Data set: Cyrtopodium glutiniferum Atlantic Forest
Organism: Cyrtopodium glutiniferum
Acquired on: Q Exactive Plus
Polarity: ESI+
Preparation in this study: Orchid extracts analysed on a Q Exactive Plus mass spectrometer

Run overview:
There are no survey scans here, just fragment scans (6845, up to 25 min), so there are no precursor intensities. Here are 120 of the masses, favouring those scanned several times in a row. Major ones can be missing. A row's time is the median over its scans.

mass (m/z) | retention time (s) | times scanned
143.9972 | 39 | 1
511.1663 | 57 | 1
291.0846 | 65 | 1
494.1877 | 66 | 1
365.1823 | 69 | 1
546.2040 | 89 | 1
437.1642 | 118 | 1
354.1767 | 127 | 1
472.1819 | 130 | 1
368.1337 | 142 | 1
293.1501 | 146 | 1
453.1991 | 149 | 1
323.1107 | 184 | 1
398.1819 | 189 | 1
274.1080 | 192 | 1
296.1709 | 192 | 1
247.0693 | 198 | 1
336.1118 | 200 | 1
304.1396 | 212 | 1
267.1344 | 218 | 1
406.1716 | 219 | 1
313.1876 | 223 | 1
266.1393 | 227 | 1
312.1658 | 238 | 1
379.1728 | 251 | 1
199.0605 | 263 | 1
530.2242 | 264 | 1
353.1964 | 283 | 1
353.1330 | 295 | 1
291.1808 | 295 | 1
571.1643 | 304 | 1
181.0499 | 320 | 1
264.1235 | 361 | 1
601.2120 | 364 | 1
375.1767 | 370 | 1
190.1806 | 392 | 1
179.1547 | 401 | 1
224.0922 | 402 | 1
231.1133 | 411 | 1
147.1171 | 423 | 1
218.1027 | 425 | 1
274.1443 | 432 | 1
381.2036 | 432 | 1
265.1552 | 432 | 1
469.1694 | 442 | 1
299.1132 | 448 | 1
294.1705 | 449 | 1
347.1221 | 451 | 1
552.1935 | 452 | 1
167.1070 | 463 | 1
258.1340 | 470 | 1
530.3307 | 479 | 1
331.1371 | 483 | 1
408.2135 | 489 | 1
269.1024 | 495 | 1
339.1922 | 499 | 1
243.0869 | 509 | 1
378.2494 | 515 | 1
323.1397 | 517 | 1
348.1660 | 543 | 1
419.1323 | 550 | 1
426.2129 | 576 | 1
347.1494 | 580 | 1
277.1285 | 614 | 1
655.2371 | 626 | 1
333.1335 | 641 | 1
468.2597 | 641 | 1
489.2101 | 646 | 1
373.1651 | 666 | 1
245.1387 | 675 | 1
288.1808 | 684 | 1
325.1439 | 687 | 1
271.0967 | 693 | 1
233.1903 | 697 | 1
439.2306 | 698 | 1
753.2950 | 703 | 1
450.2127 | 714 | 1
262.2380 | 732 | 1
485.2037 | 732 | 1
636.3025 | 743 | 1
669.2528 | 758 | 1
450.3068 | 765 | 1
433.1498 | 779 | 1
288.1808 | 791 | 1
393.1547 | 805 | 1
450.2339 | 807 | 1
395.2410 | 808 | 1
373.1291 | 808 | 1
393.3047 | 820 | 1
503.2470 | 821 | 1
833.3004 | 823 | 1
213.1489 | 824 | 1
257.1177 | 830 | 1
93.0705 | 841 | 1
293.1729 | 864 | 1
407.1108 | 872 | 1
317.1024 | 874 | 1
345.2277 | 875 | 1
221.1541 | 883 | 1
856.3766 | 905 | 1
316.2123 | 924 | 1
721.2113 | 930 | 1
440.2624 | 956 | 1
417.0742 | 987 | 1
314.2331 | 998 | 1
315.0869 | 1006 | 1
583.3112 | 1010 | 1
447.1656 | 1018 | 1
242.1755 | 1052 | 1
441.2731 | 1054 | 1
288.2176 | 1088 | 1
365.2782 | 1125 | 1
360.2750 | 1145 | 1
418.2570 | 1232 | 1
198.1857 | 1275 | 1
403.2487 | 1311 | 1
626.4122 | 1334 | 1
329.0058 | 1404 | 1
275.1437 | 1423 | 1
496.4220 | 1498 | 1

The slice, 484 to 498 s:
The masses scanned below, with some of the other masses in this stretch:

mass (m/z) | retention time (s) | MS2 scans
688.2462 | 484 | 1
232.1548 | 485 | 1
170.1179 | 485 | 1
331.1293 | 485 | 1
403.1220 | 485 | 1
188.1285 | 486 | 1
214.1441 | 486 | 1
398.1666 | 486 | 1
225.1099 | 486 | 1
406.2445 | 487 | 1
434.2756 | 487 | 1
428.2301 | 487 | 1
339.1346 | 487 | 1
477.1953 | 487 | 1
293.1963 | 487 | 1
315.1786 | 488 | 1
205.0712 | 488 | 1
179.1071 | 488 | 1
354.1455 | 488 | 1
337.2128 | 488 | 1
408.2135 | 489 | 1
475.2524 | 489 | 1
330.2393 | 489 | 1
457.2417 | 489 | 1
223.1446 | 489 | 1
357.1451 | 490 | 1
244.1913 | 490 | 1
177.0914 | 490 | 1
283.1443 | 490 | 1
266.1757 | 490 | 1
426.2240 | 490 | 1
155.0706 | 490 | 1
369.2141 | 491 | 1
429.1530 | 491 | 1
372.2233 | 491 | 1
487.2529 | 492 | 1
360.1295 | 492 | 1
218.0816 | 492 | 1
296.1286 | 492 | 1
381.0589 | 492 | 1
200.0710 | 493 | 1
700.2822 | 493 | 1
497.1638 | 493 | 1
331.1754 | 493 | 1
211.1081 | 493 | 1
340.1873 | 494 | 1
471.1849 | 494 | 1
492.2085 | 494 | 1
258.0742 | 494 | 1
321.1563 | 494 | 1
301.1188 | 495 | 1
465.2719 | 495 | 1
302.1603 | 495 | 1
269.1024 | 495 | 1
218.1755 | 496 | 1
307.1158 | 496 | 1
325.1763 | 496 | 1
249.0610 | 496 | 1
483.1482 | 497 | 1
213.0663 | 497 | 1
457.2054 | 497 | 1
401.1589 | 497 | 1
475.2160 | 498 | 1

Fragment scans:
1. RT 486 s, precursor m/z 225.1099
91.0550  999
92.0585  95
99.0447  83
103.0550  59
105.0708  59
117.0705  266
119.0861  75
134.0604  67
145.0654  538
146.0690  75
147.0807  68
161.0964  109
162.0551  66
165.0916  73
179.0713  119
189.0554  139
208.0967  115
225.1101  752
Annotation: Ion C10H18NaO4+, likely [M+Na]+ of C10H18O4; structure open. Confidence 0.74.
Peaks: 225.1101 C10H18NaO4+ precursor; 165.0916 C10H13O2+; 147.0807 C10H11O+; 119.0861 C9H11+; 117.0705 C9H9+; 105.0708 C8H9+; 103.0550 C8H7+; 99.0447 C5H7O2+ (C5H11NaO2 lost); 91.0550 C7H7+

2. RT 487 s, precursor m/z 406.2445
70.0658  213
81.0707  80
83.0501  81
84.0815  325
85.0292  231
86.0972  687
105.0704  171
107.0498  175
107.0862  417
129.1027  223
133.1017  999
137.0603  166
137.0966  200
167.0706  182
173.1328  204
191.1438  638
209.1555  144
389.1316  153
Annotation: Ion formula C19H36NO8+; adduct and structure open. Confidence 1.00.
Peaks: 209.1555 C13H21O2+ (C6H15NO6 lost); 191.1438 C13H19O+; 173.1328 C13H17+; 167.0706 C9H11O3+; 137.0966 C9H13O+; 137.0603 C8H9O2+; 133.1017 C10H13+; 107.0862 C8H11+; 107.0498 C7H7O+; 105.0704 C8H9+; 85.0292 C4H5O2+; 83.0501 C5H7O+; 81.0707 C6H9+

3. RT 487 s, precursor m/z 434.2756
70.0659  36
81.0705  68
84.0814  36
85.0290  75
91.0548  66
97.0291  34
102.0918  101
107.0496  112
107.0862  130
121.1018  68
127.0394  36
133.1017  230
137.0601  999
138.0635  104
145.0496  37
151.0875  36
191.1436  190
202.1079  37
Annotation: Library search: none. Tentative formulas, best first: C21H40NO8+, score 0.79. Under C21H40NO8+: peaks explained: 191.1436 C13H19O+, 137.0601 C8H9O2+, 133.1017 C10H13+, 121.1018 C9H13+, 107.0862 C8H11+, 107.0496 C7H7O+, 91.0548 C7H7+, 85.0290 C4H5O2+, 81.0705 C6H9+.

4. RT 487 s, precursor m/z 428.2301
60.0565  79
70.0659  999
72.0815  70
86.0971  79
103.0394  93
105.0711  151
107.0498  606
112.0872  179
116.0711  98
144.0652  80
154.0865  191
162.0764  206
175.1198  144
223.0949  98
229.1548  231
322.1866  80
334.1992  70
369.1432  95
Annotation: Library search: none. No formula scored well. Small ions: 116.0711 C5H10NO2+, 112.0872 C5H10N3+, 107.0498 C7H7O+, 103.0394 C4H7O3+, 86.0971 C5H12N+, 72.0815 C4H10N+, 70.0659 C4H8N+.

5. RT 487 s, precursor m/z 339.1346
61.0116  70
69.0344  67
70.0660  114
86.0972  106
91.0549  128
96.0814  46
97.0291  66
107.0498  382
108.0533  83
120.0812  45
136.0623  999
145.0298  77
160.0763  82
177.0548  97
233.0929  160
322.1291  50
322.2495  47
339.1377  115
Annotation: Tentative composition C19H19N2O4+. Another ion of the same compound would help confirm this.

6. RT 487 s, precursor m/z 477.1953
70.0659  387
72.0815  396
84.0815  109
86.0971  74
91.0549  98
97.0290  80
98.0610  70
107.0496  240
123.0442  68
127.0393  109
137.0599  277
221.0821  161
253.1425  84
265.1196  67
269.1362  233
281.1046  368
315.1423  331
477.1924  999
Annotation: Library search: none. No formula scored well. Mass differences fit C6H10O5 to 315.1423. Small ions: 127.0393 C6H7O3+, 107.0496 C7H7O+, 98.0610 C5H8NO+, 97.0290 C5H5O2+, 91.0549 C7H7+, 86.0971 C5H12N+, 84.0815 C5H10N+, 72.0815 C4H10N+, 70.0659 C4H8N+.

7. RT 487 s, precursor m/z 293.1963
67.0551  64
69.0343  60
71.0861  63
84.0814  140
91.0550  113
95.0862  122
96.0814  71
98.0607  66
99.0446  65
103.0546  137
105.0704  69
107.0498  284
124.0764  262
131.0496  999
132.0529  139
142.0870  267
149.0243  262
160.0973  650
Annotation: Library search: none. No formula scored well. Small ions: 142.0870 C7H12NO2+, 124.0764 C7H10NO+, 98.0607 C5H8NO+, 96.0814 C6H10N+, 91.0550 C7H7+, 84.0814 C5H10N+, 71.0861 C5H11+, 69.0343 C4H5O+, 67.0551 C5H7+.

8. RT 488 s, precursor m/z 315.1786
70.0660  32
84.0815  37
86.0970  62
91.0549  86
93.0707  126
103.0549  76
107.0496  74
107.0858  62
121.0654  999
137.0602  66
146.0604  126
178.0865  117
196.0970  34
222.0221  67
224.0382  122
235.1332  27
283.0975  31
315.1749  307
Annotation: Ion C14H28NaO6+, likely [M+Na]+ of C14H28O6; structure open. Another ion of the same compound would help confirm this. Confidence 0.72.
Peaks: 137.0602 C8H9O2+; 121.0654 C8H9O+; 107.0858 C8H11+; 107.0496 C7H7O+; 103.0549 C8H7+; 93.0707 C7H9+; 91.0549 C7H7+

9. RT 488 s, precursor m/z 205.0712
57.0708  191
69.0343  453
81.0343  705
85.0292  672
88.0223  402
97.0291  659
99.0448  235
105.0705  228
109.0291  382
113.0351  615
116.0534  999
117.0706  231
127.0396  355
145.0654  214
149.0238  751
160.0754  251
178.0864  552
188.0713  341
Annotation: Ion formula C8H13O6+; adduct and structure open.

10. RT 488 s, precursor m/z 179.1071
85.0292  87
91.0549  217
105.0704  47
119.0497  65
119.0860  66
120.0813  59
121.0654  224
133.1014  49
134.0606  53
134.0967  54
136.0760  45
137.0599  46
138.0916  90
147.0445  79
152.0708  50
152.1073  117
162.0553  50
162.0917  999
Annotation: Ion formula C11H15O2+; adduct and structure open. Much of the strong signal is not assigned to this ion.

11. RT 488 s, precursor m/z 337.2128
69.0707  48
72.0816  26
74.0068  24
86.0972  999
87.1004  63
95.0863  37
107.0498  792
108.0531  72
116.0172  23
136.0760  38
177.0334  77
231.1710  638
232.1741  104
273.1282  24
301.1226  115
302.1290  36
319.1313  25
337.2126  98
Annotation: Ion C18H29N2O4+, likely [M+H]+ of C18H28N2O4; structure open. Confidence 0.98.
Peaks: 337.2126 C18H29N2O4+ precursor; 231.1710 C11H23N2O3+ (C7H6O lost); 107.0498 C7H7O+; 86.0972 C5H12N+; 69.0707 C5H9+

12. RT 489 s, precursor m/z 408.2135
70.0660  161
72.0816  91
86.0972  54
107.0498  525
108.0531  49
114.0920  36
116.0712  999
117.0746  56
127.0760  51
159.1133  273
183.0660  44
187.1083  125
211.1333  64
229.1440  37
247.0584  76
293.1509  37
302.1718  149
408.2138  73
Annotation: Ion C20H30N3O6+, likely [M+H]+ of C20H29N3O6; structure open. Confidence 0.94.
Peaks: 408.2138 C20H30N3O6+ precursor; 302.1718 C13H24N3O5+ (C7H6O lost); 211.1333 C12H19O3+ (C8H11N3O3 lost); 187.1083 C8H15N2O3+; 183.0660 C9H11O4+; 159.1133 C7H15N2O2+; 127.0760 C7H11O2+; 116.0712 C5H10NO2+; 107.0498 C7H7O+; 86.0972 C5H12N+; 72.0816 C4H10N+; 70.0660 C4H8N+

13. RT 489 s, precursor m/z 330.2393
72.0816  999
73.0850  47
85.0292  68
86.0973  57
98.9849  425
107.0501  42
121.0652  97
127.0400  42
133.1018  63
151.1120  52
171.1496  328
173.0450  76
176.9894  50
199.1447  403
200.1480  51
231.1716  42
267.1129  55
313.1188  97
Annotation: Ion C16H32N3O4+, likely [M+H]+ of C16H31N3O4; structure open. Confidence 0.97.
Peaks: 231.1716 C11H23N2O3+ (C5H9NO lost); 199.1447 C10H19N2O2+ (C6H13NO2 lost); 171.1496 C9H19N2O+ (C7H13NO3 lost); 151.1120 C10H15O+ (C6H17N3O3 lost); 133.1018 C10H13+; 127.0400 C6H7O3+; 121.0652 C8H9O+; 107.0501 C7H7O+; 86.0973 C5H12N+; 85.0292 C4H5O2+; 72.0816 C4H10N+
Structure candidates for C16H31N3O4 [M+H]+, most likely first: Val-Val-Leu, CC(C)CC(NC(=O)C(NC(=O)C(N)C(C)C)C(C)C)C(=O)O: 0.09; Val-Val-Ile, CCC(C)C(NC(=O)C(NC(=O)C(N)C(C)C)C(C)C)C(=O)O: 0.08; other: 0.83

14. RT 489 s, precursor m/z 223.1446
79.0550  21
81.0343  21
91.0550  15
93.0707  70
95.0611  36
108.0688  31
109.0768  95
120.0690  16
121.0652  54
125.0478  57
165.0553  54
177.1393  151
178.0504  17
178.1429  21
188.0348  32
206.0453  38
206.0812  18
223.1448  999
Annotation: Ion formula C12H19N2O2+; adduct and structure open. Confidence 0.98.
Peaks: 223.1448 C12H19N2O2+ precursor; 177.1393 C11H17N2+ (CH2O2 lost); 125.0478 C6H7NO2+•; 121.0652 C8H9O+ (C4H10N2O lost); 120.0690 C7H8N2+•; 109.0768 C6H9N2+ (C6H10O2 lost); 108.0688 C6H8N2+•; 95.0611 C5H7N2+ (C7H12O2 lost); 93.0707 C7H9+ (C5H10N2O2 lost); 91.0550 C7H7+ (C5H12N2O2 lost); 81.0343 C5H5O+ (C7H14N2O lost); 79.0550 C6H7+ (C6H12N2O2 lost)

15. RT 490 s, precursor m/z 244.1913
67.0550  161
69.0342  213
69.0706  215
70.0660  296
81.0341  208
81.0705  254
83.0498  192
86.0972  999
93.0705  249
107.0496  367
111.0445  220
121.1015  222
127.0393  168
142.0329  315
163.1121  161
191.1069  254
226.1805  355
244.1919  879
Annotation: Ion formula C13H26NO3+; adduct and structure open. Confidence 0.99.
Peaks: 244.1919 C13H26NO3+ precursor; 226.1805 C13H24NO2+ (H2O lost); 163.1121 C11H15O+; 127.0393 C6H7O3+; 121.1015 C9H13+; 111.0445 C6H7O2+; 107.0496 C7H7O+; 93.0705 C7H9+; 86.0972 C5H12N+ (C8H14O3 lost); 83.0498 C5H7O+ (C8H19NO2 lost); 81.0705 C6H9+ (C7H17NO3 lost); 81.0341 C5H5O+; 70.0660 C4H8N+ (C9H18O3 lost); 69.0706 C5H9+ (C8H17NO3 lost); 69.0342 C4H5O+ (C9H21NO2 lost); 67.0550 C5H7+ (C8H19NO3 lost)

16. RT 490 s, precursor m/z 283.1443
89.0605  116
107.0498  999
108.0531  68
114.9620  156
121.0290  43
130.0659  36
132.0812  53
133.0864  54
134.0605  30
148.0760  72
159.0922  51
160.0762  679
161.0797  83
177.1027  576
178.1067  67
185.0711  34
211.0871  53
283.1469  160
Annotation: Ion C17H19N2O2+, likely [M+H]+ of C17H18N2O2; structure open. Confidence 0.98.
Peaks: 283.1469 C17H19N2O2+ precursor; 211.0871 C13H11N2O+ (C4H8O lost); 177.1027 C10H13N2O+ (C7H6O lost); 160.0762 C10H10NO+ (C7H9NO lost); 159.0922 C10H11N2+ (C7H8O2 lost); 148.0760 C9H10NO+ (C8H9NO lost); 132.0812 C9H10N+ (C8H9NO2 lost); 121.0290 C7H5O2+ (C10H14N2 lost); 107.0498 C7H7O+ (C10H12N2O lost)
Structure candidates for C17H18N2O2 [M+H]+, most likely first: Oc1ccc(CNCCc2c[nH]c3ccc(O)cc23)cc1 (in silico): 0.14; other: 0.86

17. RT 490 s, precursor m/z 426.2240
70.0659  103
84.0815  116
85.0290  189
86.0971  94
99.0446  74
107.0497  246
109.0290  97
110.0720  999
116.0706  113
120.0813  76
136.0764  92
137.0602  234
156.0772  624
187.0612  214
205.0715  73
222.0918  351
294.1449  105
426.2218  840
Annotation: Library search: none. Tentative formulas, best first: C20H32N3O7+, score 0.30. Small ions: 156.0772 C6H10N3O2+, 136.0764 C8H10NO+, 120.0813 C8H10N+, 110.0720 C5H8N3+, 109.0290 C6H5O2+, 107.0497 C7H7O+, 99.0446 C5H7O2+, 86.0971 C5H12N+, 85.0290 C4H5O2+, 84.0815 C5H10N+, 70.0659 C4H8N+.

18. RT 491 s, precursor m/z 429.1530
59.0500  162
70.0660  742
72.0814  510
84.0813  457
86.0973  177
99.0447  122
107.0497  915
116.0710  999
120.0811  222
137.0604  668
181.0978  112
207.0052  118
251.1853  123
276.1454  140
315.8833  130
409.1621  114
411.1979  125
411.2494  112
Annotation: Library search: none. No formula scored well. Small ions: 137.0604 C8H9O2+, 120.0811 C8H10N+, 116.0710 C5H10NO2+, 107.0497 C7H7O+, 99.0447 C5H7O2+, 86.0973 C5H12N+, 84.0813 C5H10N+, 72.0814 C4H10N+.

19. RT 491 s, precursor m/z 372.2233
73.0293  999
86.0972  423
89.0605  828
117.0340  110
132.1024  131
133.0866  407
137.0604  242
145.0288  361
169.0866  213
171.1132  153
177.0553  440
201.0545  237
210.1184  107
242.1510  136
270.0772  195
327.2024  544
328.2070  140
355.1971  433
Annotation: Tentative composition C15H34NO9+. Confidence 0.75.
Peaks: 355.1971 C15H31O9+ (NH3 lost); 327.2024 C14H31O8+ (CH3NO lost); 177.0553 C10H9O3+; 169.0866 C9H13O3+; 145.0288 C9H5O2+; 137.0604 C8H9O2+; 133.0866 C6H13O3+; 117.0340 C8H5O+; 89.0605 C4H9O2+; 73.0293 C3H5O2+

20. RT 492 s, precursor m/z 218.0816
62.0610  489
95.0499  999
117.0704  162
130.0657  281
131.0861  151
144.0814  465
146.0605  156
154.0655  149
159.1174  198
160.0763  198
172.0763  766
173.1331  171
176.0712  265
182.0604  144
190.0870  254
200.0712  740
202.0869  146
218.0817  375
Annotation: Ion formula C12H12NO3+; adduct and structure open. Confidence 0.99.
Peaks: 218.0817 C12H12NO3+ precursor; 200.0712 C12H10NO2+ (H2O lost); 190.0870 C11H12NO2+ (CO lost); 182.0604 C12H8NO+ (2 H2O lost); 176.0712 C10H10NO2+ (C2H2O lost); 172.0763 C11H10NO+ (CH2O2 lost); 160.0763 C10H10NO+ (C2H2O2 lost); 154.0655 C11H8N+ (CH2O2 + H2O lost); 146.0605 C9H8NO+ (C3H4O2 lost); 144.0814 C10H10N+ (C2H2O3 lost); 131.0861 C10H11+ (C2HNO3 lost); 130.0657 C9H8N+ (C3H4O3 lost); 117.0704 C9H9+ (C3H3NO3 lost); 95.0499 C6H7O+ (C6H5NO2 lost)

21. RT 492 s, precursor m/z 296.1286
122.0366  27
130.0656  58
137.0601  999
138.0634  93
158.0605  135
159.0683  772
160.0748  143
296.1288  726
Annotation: Ion C18H18NO3+, likely [M+H]+ of C18H17NO3; structure open. Confidence 0.99.
Peaks: 296.1288 C18H18NO3+ precursor; 159.0683 C10H9NO+•; 158.0605 C10H8NO+ (C8H10O2 lost); 137.0601 C8H9O2+ (C10H9NO lost); 130.0656 C9H8N+ (C9H10O3 lost)

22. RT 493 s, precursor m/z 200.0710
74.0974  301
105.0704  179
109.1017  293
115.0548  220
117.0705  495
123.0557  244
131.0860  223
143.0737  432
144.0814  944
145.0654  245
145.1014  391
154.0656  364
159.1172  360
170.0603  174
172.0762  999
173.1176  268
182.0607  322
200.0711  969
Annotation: Ion formula C12H10NO2+; adduct and structure open. Confidence 0.99.
Peaks: 200.0711 C12H10NO2+ precursor; 182.0607 C12H8NO+ (H2O lost); 172.0762 C11H10NO+ (CO lost); 170.0603 C11H8NO+ (CH2O lost); 154.0656 C11H8N+ (CH2O2 lost); 145.0654 C10H9O+ (C2HNO lost); 144.0814 C10H10N+ (C2O2 lost); 143.0737 C10H9N+•; 117.0705 C9H9+ (C3HNO2 lost); 115.0548 C9H7+ (C3H3NO2 lost)

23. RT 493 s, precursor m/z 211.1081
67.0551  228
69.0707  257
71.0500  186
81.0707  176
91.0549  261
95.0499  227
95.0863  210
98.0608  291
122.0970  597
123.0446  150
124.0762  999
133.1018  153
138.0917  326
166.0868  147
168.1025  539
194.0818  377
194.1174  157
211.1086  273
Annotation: Tentative composition C10H15N2O3+. Confidence 0.87.
Peaks: 211.1086 C10H15N2O3+ precursor; 194.0818 C10H12NO3+ (NH3 lost); 168.1025 C9H14NO2+ (HNCO lost); 166.0868 C9H12NO2+ (CH3NO lost); 138.0917 C8H12NO+ (C2H3NO2 lost); 124.0762 C7H10NO+ (C3H5NO2 lost); 123.0446 C7H7O2+ (C3H8N2O lost); 122.0970 C8H12N+ (C2H3NO3 lost); 98.0608 C5H8NO+ (C5H7NO2 lost); 95.0863 C7H11+ (C3H4N2O3 lost); 95.0499 C6H7O+ (C4H8N2O2 lost); 91.0549 C7H7+ (C3H8N2O3 lost); 81.0707 C6H9+ (C4H6N2O3 lost); 71.0500 C4H7O+ (C6H8N2O2 lost); 69.0707 C5H9+ (C5H6N2O3 lost); 67.0551 C5H7+ (C5H8N2O3 lost)

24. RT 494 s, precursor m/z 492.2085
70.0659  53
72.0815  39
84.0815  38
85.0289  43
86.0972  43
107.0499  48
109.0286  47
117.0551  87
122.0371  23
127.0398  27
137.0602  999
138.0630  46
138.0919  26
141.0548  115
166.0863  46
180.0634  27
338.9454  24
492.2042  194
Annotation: Ion formula C21H34NO12+; adduct and structure open. Confidence 0.99.
Peaks: 166.0863 C9H12NO2+; 141.0548 C7H9O3+; 137.0602 C8H9O2+; 117.0551 C5H9O3+; 109.0286 C6H5O2+; 107.0499 C7H7O+; 85.0289 C4H5O2+

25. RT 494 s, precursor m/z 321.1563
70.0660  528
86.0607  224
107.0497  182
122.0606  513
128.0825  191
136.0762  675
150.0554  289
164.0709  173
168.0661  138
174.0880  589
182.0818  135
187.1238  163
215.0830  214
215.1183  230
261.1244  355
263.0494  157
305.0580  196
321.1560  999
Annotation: Ion C15H21N4O4+, likely [M+H]+ of C15H20N4O4; structure open. Confidence 0.84.
Peaks: 321.1560 C15H21N4O4+ precursor; 261.1244 C14H17N2O3+ (CH4N2O lost); 215.1183 C13H15N2O+ (C2H6N2O3 lost); 215.0830 C12H11N2O2+ (C3H10N2O2 lost); 187.1238 C12H15N2+ (C3H6N2O4 lost); 182.0818 C9H12NO3+ (C6H9N3O lost); 174.0880 C6H12N3O3+ (C9H9NO lost); 168.0661 C8H10NO3+ (C7H11N3O lost); 164.0709 C9H10NO2+ (C6H11N3O2 lost); 150.0554 C8H8NO2+ (C7H13N3O2 lost); 136.0762 C8H10NO+ (C7H11N3O3 lost); 128.0825 C5H10N3O+ (C10H11NO3 lost); 122.0606 C7H8NO+ (C8H13N3O3 lost); 107.0497 C7H7O+; 86.0607 C4H8NO+; 70.0660 C4H8N+

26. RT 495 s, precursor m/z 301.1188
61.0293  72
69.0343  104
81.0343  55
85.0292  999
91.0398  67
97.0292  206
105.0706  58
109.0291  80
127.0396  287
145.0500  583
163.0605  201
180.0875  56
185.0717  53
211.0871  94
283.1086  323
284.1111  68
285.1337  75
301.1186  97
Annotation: Ion C16H17N2O4+; neutral C16H16N2O4, RDBE 10; structure open.
Peaks: 301.1186 C16H17N2O4+ precursor; 283.1086 C16H15N2O3+ (H2O lost); 211.0871 C13H11N2O+ (C3H6O3 lost); 185.0717 C11H9N2O+ (C5H8O3 lost); 145.0500 C6H9O4+ (C10H8N2 lost); 127.0396 C6H7O3+ (C10H10N2O lost); 109.0291 C6H5O2+ (C10H12N2O2 lost); 105.0706 C8H9+ (C8H8N2O4 lost); 97.0292 C5H5O2+; 91.0398 C3H7O3+; 85.0292 C4H5O2+; 81.0343 C5H5O+; 69.0343 C4H5O+; 61.0293 C2H5O2+

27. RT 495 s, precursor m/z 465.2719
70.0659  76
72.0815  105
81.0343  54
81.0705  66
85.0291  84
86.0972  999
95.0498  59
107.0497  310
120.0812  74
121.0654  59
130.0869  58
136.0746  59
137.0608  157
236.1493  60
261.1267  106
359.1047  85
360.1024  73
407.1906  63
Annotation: Ion C23H37N4O6+, likely [M+H]+ of C23H36N4O6; structure open. This scan alone may not settle the call. Confidence 0.91.
Peaks: 137.0608 C8H9O2+; 130.0869 C6H12NO2+; 121.0654 C8H9O+; 120.0812 C8H10N+; 107.0497 C7H7O+; 95.0498 C6H7O+; 86.0972 C5H12N+; 85.0291 C4H5O2+; 81.0705 C6H9+; 81.0343 C5H5O+; 72.0815 C4H10N+; 70.0659 C4H8N+

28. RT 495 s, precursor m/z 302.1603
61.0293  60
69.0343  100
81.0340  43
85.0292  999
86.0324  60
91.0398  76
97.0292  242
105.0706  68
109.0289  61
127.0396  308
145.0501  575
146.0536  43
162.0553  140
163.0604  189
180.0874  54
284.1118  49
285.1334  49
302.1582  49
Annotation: C14H20O6, seen as [M+NH4]+. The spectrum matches Phenylethyl 2-Glucoside, C1(O)C(OCCc2ccccc2)OC(CO)C(O)C1O (MSI level 2). No standard was run, so an isomer is possible.
Peaks: 302.1582 C14H24NO6+ precursor; 180.0874 C6H14NO5+ (C8H10O lost); 163.0604 C6H11O5+ (C8H13NO lost); 145.0501 C6H9O4+ (C8H15NO2 lost); 127.0396 C6H7O3+ (C8H17NO3 lost); 109.0289 C6H5O2+ (C8H19NO4 lost); 105.0706 C8H9+ (C6H15NO6 lost); 97.0292 C5H5O2+; 91.0398 C3H7O3+; 85.0292 C4H5O2+; 81.0340 C5H5O+; 69.0343 C4H5O+; 61.0293 C2H5O2+

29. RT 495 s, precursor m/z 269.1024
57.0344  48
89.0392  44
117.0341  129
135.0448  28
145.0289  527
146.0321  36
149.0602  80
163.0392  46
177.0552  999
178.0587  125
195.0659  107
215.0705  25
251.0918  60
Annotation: Ion C13H17O6+, likely [M+H]+ of C13H16O6; structure open. Confidence 0.96. Likely class: Cinnamic acids and derivatives.
Peaks: 251.0918 C13H15O5+ (H2O lost); 195.0659 C10H11O4+ (C3H6O2 lost); 177.0552 C10H9O3+ (C3H8O3 lost); 163.0392 C9H7O3+ (C4H10O3 lost); 149.0602 C9H9O2+ (C4H8O4 lost); 145.0289 C9H5O2+; 117.0341 C8H5O+ (C5H12O5 lost); 89.0392 C7H5+ (C6H12O6 lost); 57.0344 C3H5O+
Structure candidates for C13H16O6 [M+H]+, most likely first: COc1cc(C=CC(=O)O)ccc1OCC(O)CO: 0.14; other: 0.86

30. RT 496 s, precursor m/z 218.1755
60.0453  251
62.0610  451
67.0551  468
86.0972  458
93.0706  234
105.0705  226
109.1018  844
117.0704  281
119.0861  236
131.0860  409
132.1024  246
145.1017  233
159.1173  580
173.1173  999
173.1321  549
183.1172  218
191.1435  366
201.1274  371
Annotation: Ion C11H24NO3+, likely [M+H]+ of C11H23NO3; structure open. This scan alone may not settle the call. Confidence 0.88.
Peaks: 173.1173 C9H17O3+ (C2H7N lost); 132.1024 C6H14NO2+ (C5H10O lost); 119.0861 C9H11+; 117.0704 C9H9+; 109.1018 C8H13+; 105.0705 C8H9+; 93.0706 C7H9+; 86.0972 C5H12N+ (C6H12O3 lost); 67.0551 C5H7+; 62.0610 C2H8NO+ (C9H16O2 lost); 60.0453 C2H6NO+ (C9H18O2 lost)

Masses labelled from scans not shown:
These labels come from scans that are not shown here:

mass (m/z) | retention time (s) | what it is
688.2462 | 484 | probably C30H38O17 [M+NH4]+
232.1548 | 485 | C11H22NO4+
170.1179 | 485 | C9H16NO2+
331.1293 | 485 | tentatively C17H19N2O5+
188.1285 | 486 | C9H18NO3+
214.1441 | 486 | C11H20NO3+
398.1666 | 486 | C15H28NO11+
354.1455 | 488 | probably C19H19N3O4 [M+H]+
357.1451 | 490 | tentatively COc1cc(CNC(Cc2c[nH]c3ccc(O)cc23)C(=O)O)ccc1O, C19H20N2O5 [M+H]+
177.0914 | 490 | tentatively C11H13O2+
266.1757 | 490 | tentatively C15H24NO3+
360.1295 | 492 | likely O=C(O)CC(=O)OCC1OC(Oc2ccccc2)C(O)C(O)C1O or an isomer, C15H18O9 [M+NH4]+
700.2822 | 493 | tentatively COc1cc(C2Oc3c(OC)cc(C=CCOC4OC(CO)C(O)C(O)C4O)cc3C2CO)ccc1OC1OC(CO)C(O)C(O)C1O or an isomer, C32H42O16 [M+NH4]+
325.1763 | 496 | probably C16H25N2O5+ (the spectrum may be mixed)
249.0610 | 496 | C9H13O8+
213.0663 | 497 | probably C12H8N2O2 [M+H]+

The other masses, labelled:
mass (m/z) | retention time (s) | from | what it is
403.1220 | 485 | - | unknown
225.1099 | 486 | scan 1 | probably C10H18O4 [M+Na]+
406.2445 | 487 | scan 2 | C19H36NO8+
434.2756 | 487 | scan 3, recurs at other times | unknown (perhaps background, or a peak's tail)
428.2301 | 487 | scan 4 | unknown
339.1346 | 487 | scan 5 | tentatively C19H19N2O4+
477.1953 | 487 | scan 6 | unknown
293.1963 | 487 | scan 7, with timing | probably [M+H]+ of the molecule that gives 315.1786 (C14H28O6)
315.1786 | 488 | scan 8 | probably C14H28O6 [M+Na]+
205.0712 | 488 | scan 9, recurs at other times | probably C8H13O6+ (perhaps background, or a peak's tail)
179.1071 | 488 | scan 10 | probably C11H15O2+ (the spectrum may be mixed)
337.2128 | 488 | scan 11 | probably C18H28N2O4 [M+H]+
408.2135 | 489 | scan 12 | probably C20H29N3O6 [M+H]+
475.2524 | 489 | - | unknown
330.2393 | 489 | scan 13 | probably C16H31N3O4 [M+H]+
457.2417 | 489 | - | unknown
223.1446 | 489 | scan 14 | C12H19N2O2+
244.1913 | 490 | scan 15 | C13H26NO3+
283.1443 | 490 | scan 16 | probably C17H18N2O2 [M+H]+
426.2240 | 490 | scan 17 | unknown
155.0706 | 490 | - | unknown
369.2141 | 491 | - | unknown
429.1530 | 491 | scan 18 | unknown
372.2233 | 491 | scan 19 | tentatively C15H34NO9+
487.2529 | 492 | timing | probably [M+Na]+ of the molecule that gives 465.2719 (C23H36N4O6)
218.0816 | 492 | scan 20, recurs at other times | C12H12NO3+ (perhaps background, or a peak's tail)
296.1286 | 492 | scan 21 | probably C18H17NO3 [M+H]+
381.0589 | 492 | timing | probably [M+K]+ of the molecule that gives 360.1295 (likely O=C(O)CC(=O)OCC1OC(Oc2ccccc2)C(O)C(O)C1O or an isomer)
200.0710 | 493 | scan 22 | C12H10NO2+
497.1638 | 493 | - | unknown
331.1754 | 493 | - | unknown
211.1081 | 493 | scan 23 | tentatively C10H15N2O3+
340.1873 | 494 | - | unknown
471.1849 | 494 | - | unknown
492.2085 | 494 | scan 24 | C21H34NO12+
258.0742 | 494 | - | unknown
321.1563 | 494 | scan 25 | probably C15H20N4O4 [M+H]+
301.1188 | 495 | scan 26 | C16H17N2O4+
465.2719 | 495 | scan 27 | probably C23H36N4O6 [M+H]+
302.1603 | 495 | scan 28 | putatively Phenylethyl 2-Glucoside or an isomer, C14H20O6 [M+NH4]+
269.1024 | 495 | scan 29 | probably C13H16O6 [M+H]+
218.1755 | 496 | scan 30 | probably C11H23NO3 [M+H]+
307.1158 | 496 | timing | probably [M+Na]+ of the molecule that gives 302.1603 (putatively Phenylethyl 2-Glucoside or an isomer)
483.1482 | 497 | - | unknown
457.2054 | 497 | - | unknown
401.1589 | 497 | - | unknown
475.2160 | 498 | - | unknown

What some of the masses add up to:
- At 488 s, 2 masses probably come from one molecule, C14H28O6: 315.1786 [M+Na]+ and 293.1963 [M+H]+.
- At 492 s, 2 masses probably come from one molecule, likely O=C(O)CC(=O)OCC1OC(Oc2ccccc2)C(O)C(O)C1O or an isomer (C15H18O9): 360.1295 [M+NH4]+ and 381.0589 [M+K]+.
- At 495 s, 2 masses probably come from one molecule, C23H36N4O6: 465.2719 [M+H]+ and 487.2529 [M+Na]+.
- At 495 s, 2 masses probably come from one molecule, putatively Phenylethyl 2-Glucoside or an isomer (C14H20O6): 302.1603 [M+NH4]+ and 307.1158 [M+Na]+.